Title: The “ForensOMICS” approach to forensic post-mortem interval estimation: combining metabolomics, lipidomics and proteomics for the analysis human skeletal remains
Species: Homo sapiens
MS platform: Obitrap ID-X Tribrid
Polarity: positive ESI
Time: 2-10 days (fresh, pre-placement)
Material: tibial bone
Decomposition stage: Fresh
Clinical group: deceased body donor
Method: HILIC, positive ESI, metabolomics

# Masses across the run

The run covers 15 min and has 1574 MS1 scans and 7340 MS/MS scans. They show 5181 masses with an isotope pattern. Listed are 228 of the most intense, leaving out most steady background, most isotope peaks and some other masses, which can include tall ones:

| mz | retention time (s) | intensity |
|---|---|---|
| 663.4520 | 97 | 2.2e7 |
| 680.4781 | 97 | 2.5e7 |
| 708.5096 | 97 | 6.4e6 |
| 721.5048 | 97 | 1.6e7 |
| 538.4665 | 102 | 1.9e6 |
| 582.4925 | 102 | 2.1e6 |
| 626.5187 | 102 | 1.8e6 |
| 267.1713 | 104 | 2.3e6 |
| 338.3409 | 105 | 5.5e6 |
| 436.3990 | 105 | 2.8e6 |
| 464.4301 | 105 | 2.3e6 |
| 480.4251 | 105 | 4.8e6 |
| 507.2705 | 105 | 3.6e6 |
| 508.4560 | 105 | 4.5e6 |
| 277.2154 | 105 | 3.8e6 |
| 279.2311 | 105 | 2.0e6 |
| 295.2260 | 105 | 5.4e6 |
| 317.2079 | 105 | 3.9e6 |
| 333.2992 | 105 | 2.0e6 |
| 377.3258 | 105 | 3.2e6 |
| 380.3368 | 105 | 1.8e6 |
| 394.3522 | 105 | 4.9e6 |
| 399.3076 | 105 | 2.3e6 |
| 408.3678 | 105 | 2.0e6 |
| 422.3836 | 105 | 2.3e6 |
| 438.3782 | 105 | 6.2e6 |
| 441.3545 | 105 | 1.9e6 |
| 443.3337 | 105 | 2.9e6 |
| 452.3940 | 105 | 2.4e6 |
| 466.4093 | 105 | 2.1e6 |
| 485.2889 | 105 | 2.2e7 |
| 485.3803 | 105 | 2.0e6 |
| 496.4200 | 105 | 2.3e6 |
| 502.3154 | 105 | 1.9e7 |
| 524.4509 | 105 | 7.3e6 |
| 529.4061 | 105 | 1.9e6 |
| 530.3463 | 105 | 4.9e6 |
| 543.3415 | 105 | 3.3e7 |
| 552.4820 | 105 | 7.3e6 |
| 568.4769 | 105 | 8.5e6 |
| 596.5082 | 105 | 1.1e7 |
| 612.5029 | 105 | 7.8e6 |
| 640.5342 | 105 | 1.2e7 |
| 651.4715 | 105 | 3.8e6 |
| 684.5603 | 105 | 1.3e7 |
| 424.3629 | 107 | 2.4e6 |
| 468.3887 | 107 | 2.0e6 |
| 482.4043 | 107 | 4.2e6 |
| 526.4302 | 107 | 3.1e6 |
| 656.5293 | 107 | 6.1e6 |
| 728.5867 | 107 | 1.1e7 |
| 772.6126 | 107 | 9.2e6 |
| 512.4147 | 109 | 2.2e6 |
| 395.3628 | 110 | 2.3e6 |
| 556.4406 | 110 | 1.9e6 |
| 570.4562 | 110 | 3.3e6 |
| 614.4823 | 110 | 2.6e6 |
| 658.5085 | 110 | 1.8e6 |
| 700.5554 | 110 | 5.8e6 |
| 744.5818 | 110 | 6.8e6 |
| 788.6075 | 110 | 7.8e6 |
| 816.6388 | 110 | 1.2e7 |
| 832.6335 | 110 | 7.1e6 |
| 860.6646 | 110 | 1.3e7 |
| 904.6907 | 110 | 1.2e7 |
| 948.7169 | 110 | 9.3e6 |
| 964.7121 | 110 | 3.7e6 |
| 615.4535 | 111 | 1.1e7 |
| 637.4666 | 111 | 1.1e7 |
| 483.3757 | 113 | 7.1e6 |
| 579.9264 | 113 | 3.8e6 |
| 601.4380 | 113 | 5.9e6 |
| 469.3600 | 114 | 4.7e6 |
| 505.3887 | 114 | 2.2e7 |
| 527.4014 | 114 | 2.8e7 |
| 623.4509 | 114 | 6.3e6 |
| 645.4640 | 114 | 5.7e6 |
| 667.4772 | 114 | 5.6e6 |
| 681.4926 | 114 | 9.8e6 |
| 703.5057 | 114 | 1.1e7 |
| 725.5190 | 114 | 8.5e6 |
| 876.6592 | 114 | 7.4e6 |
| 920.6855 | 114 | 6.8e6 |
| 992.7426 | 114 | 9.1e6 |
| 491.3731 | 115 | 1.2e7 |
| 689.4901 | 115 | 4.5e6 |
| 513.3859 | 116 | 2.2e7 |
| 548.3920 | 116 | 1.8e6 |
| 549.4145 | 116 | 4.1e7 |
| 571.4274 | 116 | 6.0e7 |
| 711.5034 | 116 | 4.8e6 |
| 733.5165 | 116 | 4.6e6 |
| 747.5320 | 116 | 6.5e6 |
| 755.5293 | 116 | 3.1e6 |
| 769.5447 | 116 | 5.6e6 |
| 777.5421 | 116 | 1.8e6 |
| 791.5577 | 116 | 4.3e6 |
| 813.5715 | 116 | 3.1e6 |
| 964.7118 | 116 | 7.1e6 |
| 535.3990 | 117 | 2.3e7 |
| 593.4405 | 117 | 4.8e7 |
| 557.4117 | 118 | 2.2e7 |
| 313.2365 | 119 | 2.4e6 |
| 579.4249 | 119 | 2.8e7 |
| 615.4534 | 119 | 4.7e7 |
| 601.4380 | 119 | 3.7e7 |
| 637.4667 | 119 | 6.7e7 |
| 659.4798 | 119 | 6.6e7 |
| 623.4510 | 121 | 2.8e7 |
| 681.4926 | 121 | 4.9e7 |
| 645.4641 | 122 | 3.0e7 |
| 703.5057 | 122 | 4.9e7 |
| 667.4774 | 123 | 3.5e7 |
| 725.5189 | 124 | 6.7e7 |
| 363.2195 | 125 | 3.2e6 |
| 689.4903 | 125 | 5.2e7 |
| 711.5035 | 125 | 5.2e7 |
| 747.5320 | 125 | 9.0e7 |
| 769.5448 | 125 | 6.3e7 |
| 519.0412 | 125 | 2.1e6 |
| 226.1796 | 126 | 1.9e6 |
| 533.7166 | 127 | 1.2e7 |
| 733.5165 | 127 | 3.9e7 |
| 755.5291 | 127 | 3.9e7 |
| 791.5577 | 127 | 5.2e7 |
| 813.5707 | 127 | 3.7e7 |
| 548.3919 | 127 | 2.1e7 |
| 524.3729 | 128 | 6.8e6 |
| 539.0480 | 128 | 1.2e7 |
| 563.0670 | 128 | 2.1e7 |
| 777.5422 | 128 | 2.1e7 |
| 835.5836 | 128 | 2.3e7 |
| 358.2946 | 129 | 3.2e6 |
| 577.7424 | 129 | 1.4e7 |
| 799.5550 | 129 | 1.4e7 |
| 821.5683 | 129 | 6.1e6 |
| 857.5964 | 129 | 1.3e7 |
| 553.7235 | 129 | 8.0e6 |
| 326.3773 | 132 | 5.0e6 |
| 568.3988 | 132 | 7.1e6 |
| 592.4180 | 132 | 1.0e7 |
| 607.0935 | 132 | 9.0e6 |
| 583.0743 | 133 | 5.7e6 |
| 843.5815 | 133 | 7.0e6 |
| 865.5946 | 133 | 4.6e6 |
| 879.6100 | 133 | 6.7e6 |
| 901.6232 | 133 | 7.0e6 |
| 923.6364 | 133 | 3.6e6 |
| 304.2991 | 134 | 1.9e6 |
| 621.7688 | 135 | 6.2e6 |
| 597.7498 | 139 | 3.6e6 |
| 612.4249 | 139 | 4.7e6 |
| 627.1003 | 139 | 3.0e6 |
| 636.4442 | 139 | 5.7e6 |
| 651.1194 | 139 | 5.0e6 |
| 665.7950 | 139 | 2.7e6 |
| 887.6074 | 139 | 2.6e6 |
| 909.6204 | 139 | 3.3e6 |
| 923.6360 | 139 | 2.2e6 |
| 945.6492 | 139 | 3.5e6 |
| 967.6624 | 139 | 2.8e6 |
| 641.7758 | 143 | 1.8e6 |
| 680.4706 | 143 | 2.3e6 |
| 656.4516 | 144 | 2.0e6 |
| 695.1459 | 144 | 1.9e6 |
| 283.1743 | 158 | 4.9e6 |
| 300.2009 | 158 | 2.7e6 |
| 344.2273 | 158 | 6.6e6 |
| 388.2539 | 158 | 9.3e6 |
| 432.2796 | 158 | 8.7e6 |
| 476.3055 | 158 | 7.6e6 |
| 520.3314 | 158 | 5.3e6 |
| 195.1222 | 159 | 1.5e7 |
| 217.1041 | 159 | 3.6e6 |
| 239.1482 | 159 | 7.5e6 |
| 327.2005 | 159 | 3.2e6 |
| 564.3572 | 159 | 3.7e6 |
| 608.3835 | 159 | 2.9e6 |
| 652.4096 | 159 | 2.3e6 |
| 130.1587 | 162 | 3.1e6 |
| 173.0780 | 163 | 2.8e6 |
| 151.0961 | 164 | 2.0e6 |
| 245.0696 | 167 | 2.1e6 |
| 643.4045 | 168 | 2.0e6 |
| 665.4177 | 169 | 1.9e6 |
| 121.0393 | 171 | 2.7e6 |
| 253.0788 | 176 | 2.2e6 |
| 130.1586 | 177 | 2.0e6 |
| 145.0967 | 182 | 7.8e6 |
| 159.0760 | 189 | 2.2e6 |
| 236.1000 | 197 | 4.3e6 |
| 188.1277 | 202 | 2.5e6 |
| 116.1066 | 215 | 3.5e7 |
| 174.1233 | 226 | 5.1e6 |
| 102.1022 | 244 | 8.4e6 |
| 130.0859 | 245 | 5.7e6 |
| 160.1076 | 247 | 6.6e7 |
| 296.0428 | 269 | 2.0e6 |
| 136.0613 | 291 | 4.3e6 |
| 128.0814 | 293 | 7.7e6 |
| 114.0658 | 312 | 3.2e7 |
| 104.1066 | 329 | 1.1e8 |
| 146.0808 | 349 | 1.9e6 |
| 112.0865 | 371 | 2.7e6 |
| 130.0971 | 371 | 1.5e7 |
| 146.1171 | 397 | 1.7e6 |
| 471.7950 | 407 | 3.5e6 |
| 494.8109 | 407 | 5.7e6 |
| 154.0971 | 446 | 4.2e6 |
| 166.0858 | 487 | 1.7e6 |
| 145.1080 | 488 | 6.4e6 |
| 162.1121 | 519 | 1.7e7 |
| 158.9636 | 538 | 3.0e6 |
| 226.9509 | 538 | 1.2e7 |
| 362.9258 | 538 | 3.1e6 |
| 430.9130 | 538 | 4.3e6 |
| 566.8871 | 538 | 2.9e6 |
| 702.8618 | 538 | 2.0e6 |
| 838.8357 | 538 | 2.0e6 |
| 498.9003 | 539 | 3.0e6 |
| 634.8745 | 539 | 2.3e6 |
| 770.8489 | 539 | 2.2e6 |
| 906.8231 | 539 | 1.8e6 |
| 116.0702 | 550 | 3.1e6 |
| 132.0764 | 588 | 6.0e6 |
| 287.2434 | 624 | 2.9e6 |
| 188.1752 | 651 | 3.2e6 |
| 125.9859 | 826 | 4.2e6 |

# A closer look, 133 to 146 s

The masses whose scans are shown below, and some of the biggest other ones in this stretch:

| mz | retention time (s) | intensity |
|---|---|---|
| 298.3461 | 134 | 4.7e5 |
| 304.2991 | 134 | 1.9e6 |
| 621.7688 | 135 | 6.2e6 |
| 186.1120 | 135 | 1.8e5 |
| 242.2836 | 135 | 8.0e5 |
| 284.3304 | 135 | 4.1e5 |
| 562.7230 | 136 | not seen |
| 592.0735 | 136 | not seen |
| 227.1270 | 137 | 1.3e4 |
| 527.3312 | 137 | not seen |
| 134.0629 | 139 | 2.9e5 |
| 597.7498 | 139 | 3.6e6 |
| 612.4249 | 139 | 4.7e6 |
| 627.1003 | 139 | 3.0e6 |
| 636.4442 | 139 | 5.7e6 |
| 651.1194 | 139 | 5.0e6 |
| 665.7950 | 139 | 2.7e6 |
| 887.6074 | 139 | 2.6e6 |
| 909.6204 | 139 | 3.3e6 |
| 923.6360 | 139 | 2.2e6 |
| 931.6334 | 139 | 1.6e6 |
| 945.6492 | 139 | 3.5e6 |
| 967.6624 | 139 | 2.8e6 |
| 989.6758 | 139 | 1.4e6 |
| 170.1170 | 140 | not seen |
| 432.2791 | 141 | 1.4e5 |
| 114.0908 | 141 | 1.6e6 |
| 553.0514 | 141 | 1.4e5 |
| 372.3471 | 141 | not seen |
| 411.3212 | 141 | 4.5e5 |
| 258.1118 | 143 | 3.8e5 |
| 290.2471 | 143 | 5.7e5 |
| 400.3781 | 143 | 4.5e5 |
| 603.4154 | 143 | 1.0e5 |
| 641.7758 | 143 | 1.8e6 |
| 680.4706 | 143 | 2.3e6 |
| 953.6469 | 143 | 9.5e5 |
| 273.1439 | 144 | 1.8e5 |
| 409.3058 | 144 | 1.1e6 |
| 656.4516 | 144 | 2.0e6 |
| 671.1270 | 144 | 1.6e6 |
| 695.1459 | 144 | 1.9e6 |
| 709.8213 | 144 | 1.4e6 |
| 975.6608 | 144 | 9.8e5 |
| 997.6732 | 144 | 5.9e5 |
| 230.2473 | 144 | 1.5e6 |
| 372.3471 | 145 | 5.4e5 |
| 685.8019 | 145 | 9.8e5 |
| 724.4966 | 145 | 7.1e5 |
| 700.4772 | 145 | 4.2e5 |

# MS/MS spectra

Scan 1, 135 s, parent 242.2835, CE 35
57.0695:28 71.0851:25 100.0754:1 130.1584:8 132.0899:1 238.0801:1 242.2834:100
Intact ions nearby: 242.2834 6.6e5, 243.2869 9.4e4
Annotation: Composition C16H36N+; not identified further. Estimated probability 1.00. Class: Organonitrogen compounds.
Annotated peaks:
- 242.2834 C16H36N+ (precursor)
- 130.1584 C8H20N+
- 71.0851 C5H11+
- 57.0695 C4H9+

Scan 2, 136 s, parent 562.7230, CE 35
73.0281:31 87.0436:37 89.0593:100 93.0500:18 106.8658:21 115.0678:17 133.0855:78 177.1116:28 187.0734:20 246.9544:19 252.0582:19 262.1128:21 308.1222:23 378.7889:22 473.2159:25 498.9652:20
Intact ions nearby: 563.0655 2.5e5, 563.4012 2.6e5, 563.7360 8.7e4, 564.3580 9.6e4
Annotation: Formula: undetermined. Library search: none.

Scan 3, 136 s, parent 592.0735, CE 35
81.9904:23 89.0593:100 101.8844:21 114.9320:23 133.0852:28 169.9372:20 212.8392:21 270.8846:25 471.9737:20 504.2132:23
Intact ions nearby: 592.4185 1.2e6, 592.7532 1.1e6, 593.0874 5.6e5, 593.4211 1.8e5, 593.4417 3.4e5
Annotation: Formula: undetermined. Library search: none.

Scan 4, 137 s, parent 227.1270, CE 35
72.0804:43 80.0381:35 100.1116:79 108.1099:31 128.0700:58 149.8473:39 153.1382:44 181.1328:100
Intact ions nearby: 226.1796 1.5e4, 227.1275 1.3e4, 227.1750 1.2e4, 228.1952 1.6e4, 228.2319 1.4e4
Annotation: Ion formula probably C12H19O4+. This scan alone may not settle the call. Some main peaks are unassigned, so the spectrum may be mixed. The spectrum may be mixed.

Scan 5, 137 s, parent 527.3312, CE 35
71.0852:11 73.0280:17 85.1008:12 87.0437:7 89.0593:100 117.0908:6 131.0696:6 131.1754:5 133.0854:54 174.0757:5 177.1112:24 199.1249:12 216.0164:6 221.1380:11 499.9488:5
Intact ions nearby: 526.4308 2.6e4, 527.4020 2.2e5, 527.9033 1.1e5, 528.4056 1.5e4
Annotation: Ranked ion formulas (unconfirmed): C27H47N2O8+, score 0.48. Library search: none.

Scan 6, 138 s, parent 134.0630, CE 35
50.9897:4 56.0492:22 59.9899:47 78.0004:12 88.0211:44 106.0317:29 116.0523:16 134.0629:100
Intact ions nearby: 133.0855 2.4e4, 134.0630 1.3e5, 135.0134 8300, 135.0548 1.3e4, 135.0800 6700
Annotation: Likely formula C5H11NOS ([M+H]+, ion C5H12NOS+). Estimated probability 0.98.
Annotated peaks:
- 134.0629 C5H12NOS+ (precursor)
- 116.0523 C5H10NS+
- 106.0317 C3H8NOS+
- 88.0211 C3H6NS+
- 78.0004 CH4NOS+
- 59.9899 CH2NS+
- 56.0492 C3H6N+
- 50.9897 H3OS+

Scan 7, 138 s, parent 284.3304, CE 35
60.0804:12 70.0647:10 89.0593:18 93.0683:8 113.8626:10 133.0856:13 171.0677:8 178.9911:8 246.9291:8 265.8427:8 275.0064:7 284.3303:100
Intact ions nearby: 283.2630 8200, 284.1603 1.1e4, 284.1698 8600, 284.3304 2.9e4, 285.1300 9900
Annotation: Ion formula probably C19H42N+.

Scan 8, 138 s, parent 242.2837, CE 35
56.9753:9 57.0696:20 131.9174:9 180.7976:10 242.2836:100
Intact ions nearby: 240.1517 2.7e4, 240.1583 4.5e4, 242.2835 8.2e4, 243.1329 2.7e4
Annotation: Composition C16H36N+; not identified further.

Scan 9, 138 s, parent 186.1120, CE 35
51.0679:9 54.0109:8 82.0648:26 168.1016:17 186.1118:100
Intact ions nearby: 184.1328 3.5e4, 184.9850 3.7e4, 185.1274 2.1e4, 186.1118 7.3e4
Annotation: Tentatively Ecgonine, CN1C2CCC1C(C(=O)O)C(O)C2 (C9H15NO3, [M+H]+). Estimated probability 0.53.
Chance of each structure for C9H15NO3 [M+H]+:
- 53% Ecgonine, CN1C2CCC1C(C(=O)O)C(O)C2
- 6% COC(=O)C1CC2NC1CCC2O
- 41% something else
Annotated peaks:
- 186.1118 C9H16NO3+ (precursor)
- 168.1016 C9H14NO2+
- 82.0648 C5H8N+

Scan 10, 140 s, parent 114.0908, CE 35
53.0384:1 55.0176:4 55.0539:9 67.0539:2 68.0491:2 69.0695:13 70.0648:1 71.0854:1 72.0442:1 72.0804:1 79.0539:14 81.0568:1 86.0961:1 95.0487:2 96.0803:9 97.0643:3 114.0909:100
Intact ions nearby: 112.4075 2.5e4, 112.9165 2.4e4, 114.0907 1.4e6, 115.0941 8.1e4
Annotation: Composition C6H12NO+; not identified further. Estimated probability 1.00.
Annotated peaks:
- 114.0909 C6H12NO+ (precursor)
- 97.0643 C6H9O+
- 96.0803 C6H10N+
- 86.0961 C5H12N+
- 79.0539 C6H7+
- 72.0804 C4H10N+
- 72.0442 C3H6NO+
- 71.0854 C5H11+
- 70.0648 C4H8N+
- 69.0695 C5H9+
- 68.0491 C4H6N+
- 67.0539 C5H7+
- 55.0539 C4H7+
- 55.0176 C3H3O+
- 53.0384 C4H5+

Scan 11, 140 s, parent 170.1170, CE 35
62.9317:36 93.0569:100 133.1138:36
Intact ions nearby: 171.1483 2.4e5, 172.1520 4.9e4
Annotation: Likely formula C9H15NO2 ([M+H]+, ion C9H16NO2+). Estimated probability 0.79.
Annotated peaks:
- 93.0569 C6H7N+•

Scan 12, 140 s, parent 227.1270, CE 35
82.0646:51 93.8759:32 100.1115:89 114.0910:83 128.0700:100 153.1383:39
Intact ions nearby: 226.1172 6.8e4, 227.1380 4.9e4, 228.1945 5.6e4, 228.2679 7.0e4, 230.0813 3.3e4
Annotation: Ion formula probably C12H19O4+. This scan alone may not settle the call. Some main peaks are unassigned, so the spectrum may be mixed.

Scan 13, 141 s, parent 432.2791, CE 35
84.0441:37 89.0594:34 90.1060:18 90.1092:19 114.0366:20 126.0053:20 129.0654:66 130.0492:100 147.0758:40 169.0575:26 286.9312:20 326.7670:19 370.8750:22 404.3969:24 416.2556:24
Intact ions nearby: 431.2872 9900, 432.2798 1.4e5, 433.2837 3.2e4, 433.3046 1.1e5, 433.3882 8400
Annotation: Formula: undetermined. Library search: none.

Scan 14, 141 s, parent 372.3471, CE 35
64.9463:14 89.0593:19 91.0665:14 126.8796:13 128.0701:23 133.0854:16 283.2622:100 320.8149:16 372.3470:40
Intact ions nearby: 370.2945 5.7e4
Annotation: [M]+ of C22H46NO3; a weak lead is 2-hexadecanoyloxyethyl-(2-hydroxyethyl)-dimethylazanium, CCCCCCCCCCCCCCCC(=O)OCC[N+](C)(C)CCO or something close to it. This scan alone may not settle the call. Estimated probability 0.63.
Annotated peaks:
- 372.3470 C22H46NO3+ (precursor)
- 283.2622 C18H35O2+
- 128.0701 C6H10NO2+

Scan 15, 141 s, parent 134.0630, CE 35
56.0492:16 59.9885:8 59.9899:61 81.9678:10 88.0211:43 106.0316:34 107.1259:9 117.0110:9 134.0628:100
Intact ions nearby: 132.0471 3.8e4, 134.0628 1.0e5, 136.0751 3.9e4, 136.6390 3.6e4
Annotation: Mass differences fit C2H4 to 106.0316, C2H6O to 88.0211. Ranked ion formulas (unconfirmed): C5H12NOS+, score 0.75. If C5H12NOS+: assigned ions: 106.0316 C3H8NOS+, 88.0211 C3H6NS+, 59.9899 CH2NS+, 56.0492 C3H6N+. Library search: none.

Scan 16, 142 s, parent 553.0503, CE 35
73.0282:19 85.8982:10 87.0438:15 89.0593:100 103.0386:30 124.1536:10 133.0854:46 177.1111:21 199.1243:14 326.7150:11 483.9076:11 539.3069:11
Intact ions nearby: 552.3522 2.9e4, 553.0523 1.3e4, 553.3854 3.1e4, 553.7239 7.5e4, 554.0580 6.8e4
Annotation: Formula: undetermined. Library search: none. The spectrum may be mixed.

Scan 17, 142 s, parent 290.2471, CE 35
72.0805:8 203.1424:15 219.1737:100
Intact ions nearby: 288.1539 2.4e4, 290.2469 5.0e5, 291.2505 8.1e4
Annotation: Composition C19H32NO+; not identified further. Estimated probability 0.99. Class: Benzene and substituted derivatives.
Annotated peaks:
- 219.1737 C15H23O+
- 203.1424 C14H19O+
- 72.0805 C4H10N+

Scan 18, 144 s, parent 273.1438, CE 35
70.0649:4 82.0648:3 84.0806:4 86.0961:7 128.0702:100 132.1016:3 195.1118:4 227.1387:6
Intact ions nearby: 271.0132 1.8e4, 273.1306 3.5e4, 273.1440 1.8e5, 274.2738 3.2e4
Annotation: Likely formula C12H20N2O5 ([M+H]+, ion C12H21N2O5+). Estimated probability 0.98. Class: Carboxylic acids and derivatives.
Chance of each structure for C12H20N2O5 [M+H]+:
- 22% COC(=O)N1CCCC1C(=O)NC(C(=O)O)C(C)C (in silico)
- 78% something else
Annotated peaks:
- 227.1387 C11H19N2O3+
- 195.1118 C10H15N2O2+
- 128.0702 C6H10NO2+
- 86.0961 C5H12N+
- 84.0806 C5H10N+

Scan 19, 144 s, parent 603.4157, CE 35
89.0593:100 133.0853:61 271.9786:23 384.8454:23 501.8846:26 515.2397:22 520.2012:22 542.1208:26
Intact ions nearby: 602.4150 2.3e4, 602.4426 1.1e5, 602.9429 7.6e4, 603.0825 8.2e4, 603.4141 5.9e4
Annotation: Formula: undetermined. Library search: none. The spectrum may be mixed.

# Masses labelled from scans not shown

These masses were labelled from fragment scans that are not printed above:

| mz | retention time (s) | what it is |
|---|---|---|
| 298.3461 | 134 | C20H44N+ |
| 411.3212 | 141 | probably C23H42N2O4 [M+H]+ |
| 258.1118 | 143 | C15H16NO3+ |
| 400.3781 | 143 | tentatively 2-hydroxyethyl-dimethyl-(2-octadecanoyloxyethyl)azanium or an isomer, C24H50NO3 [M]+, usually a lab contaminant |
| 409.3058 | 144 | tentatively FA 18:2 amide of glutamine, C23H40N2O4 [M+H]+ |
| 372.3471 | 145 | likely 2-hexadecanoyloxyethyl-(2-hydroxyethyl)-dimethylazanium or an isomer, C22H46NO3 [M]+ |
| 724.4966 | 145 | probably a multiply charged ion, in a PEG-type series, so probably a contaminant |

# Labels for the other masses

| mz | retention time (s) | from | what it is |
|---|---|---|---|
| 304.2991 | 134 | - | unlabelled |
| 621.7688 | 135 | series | likely an ethoxylated polymer, in a series 44.026 Da apart in neutral mass |
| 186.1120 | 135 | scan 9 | tentatively Ecgonine, C9H15NO3 [M+H]+ |
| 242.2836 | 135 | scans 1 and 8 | C16H36N+ |
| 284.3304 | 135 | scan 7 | tentatively C19H42N+ |
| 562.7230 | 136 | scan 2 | unlabelled |
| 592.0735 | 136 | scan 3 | unlabelled |
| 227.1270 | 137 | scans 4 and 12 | tentatively C12H19O4+ (the spectrum may be mixed) |
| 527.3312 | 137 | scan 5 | unlabelled |
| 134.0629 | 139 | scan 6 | probably C5H11NOS [M+H]+ |
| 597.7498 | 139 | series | likely an ethoxylated polymer, in a series 44.026 Da apart in neutral mass |
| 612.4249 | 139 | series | likely an ethoxylated polymer, in a series 44.026 Da apart in neutral mass |
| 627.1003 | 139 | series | likely an ethoxylated polymer, in a series 44.026 Da apart in neutral mass |
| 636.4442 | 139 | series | likely an ethoxylated polymer, in a series 44.026 Da apart in neutral mass |
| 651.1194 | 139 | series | likely an ethoxylated polymer, in a series 44.026 Da apart in neutral mass |
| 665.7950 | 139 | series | likely an ethoxylated polymer, in a series 44.026 Da apart in neutral mass |
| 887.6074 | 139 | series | likely an ethoxylated polymer, in a series 44.026 Da apart in neutral mass |
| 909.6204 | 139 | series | likely an ethoxylated polymer, in a series 44.026 Da apart in neutral mass |
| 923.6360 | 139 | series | likely an ethoxylated polymer, in a series 44.026 Da apart in neutral mass |
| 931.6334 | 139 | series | likely an ethoxylated polymer, in a series 44.026 Da apart in neutral mass |
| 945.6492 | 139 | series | likely an ethoxylated polymer, in a series 44.026 Da apart in neutral mass |
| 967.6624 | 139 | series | likely an ethoxylated polymer, in a series 44.026 Da apart in neutral mass |
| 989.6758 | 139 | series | likely an ethoxylated polymer, in a series 44.026 Da apart in neutral mass |
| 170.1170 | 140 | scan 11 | probably C9H15NO2 [M+H]+ (not in the survey scan, so doubtful) |
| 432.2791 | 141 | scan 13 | unlabelled |
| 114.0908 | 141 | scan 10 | C6H12NO+ |
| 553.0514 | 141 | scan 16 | unlabelled |
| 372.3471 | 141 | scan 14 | tentatively 2-hexadecanoyloxyethyl-(2-hydroxyethyl)-dimethylazanium or an isomer, C22H46NO3 [M]+ (not in the survey scan, so doubtful) |
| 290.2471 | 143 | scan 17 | C19H32NO+ |
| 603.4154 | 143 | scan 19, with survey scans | probably an isotope peak of 603.0818 |
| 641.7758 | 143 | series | likely an ethoxylated polymer, in a series 44.026 Da apart in neutral mass |
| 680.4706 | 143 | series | likely an ethoxylated polymer, in a series 44.026 Da apart in neutral mass |
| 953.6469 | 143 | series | likely an ethoxylated polymer, in a series 44.026 Da apart in neutral mass |
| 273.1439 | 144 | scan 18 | probably C12H20N2O5 [M+H]+ |
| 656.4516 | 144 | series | likely an ethoxylated polymer, in a series 44.026 Da apart in neutral mass |
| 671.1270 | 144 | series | likely an ethoxylated polymer, in a series 44.026 Da apart in neutral mass |
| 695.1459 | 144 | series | likely an ethoxylated polymer, in a series 44.026 Da apart in neutral mass |
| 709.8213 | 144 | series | likely an ethoxylated polymer, in a series 44.026 Da apart in neutral mass |
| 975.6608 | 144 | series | likely an ethoxylated polymer, in a series 44.026 Da apart in neutral mass |
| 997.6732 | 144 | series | likely an ethoxylated polymer, in a series 44.026 Da apart in neutral mass |
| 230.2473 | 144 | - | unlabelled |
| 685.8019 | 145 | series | likely an ethoxylated polymer, in a series 44.026 Da apart in neutral mass |
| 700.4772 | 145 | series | likely an ethoxylated polymer, in a series 44.026 Da apart in neutral mass |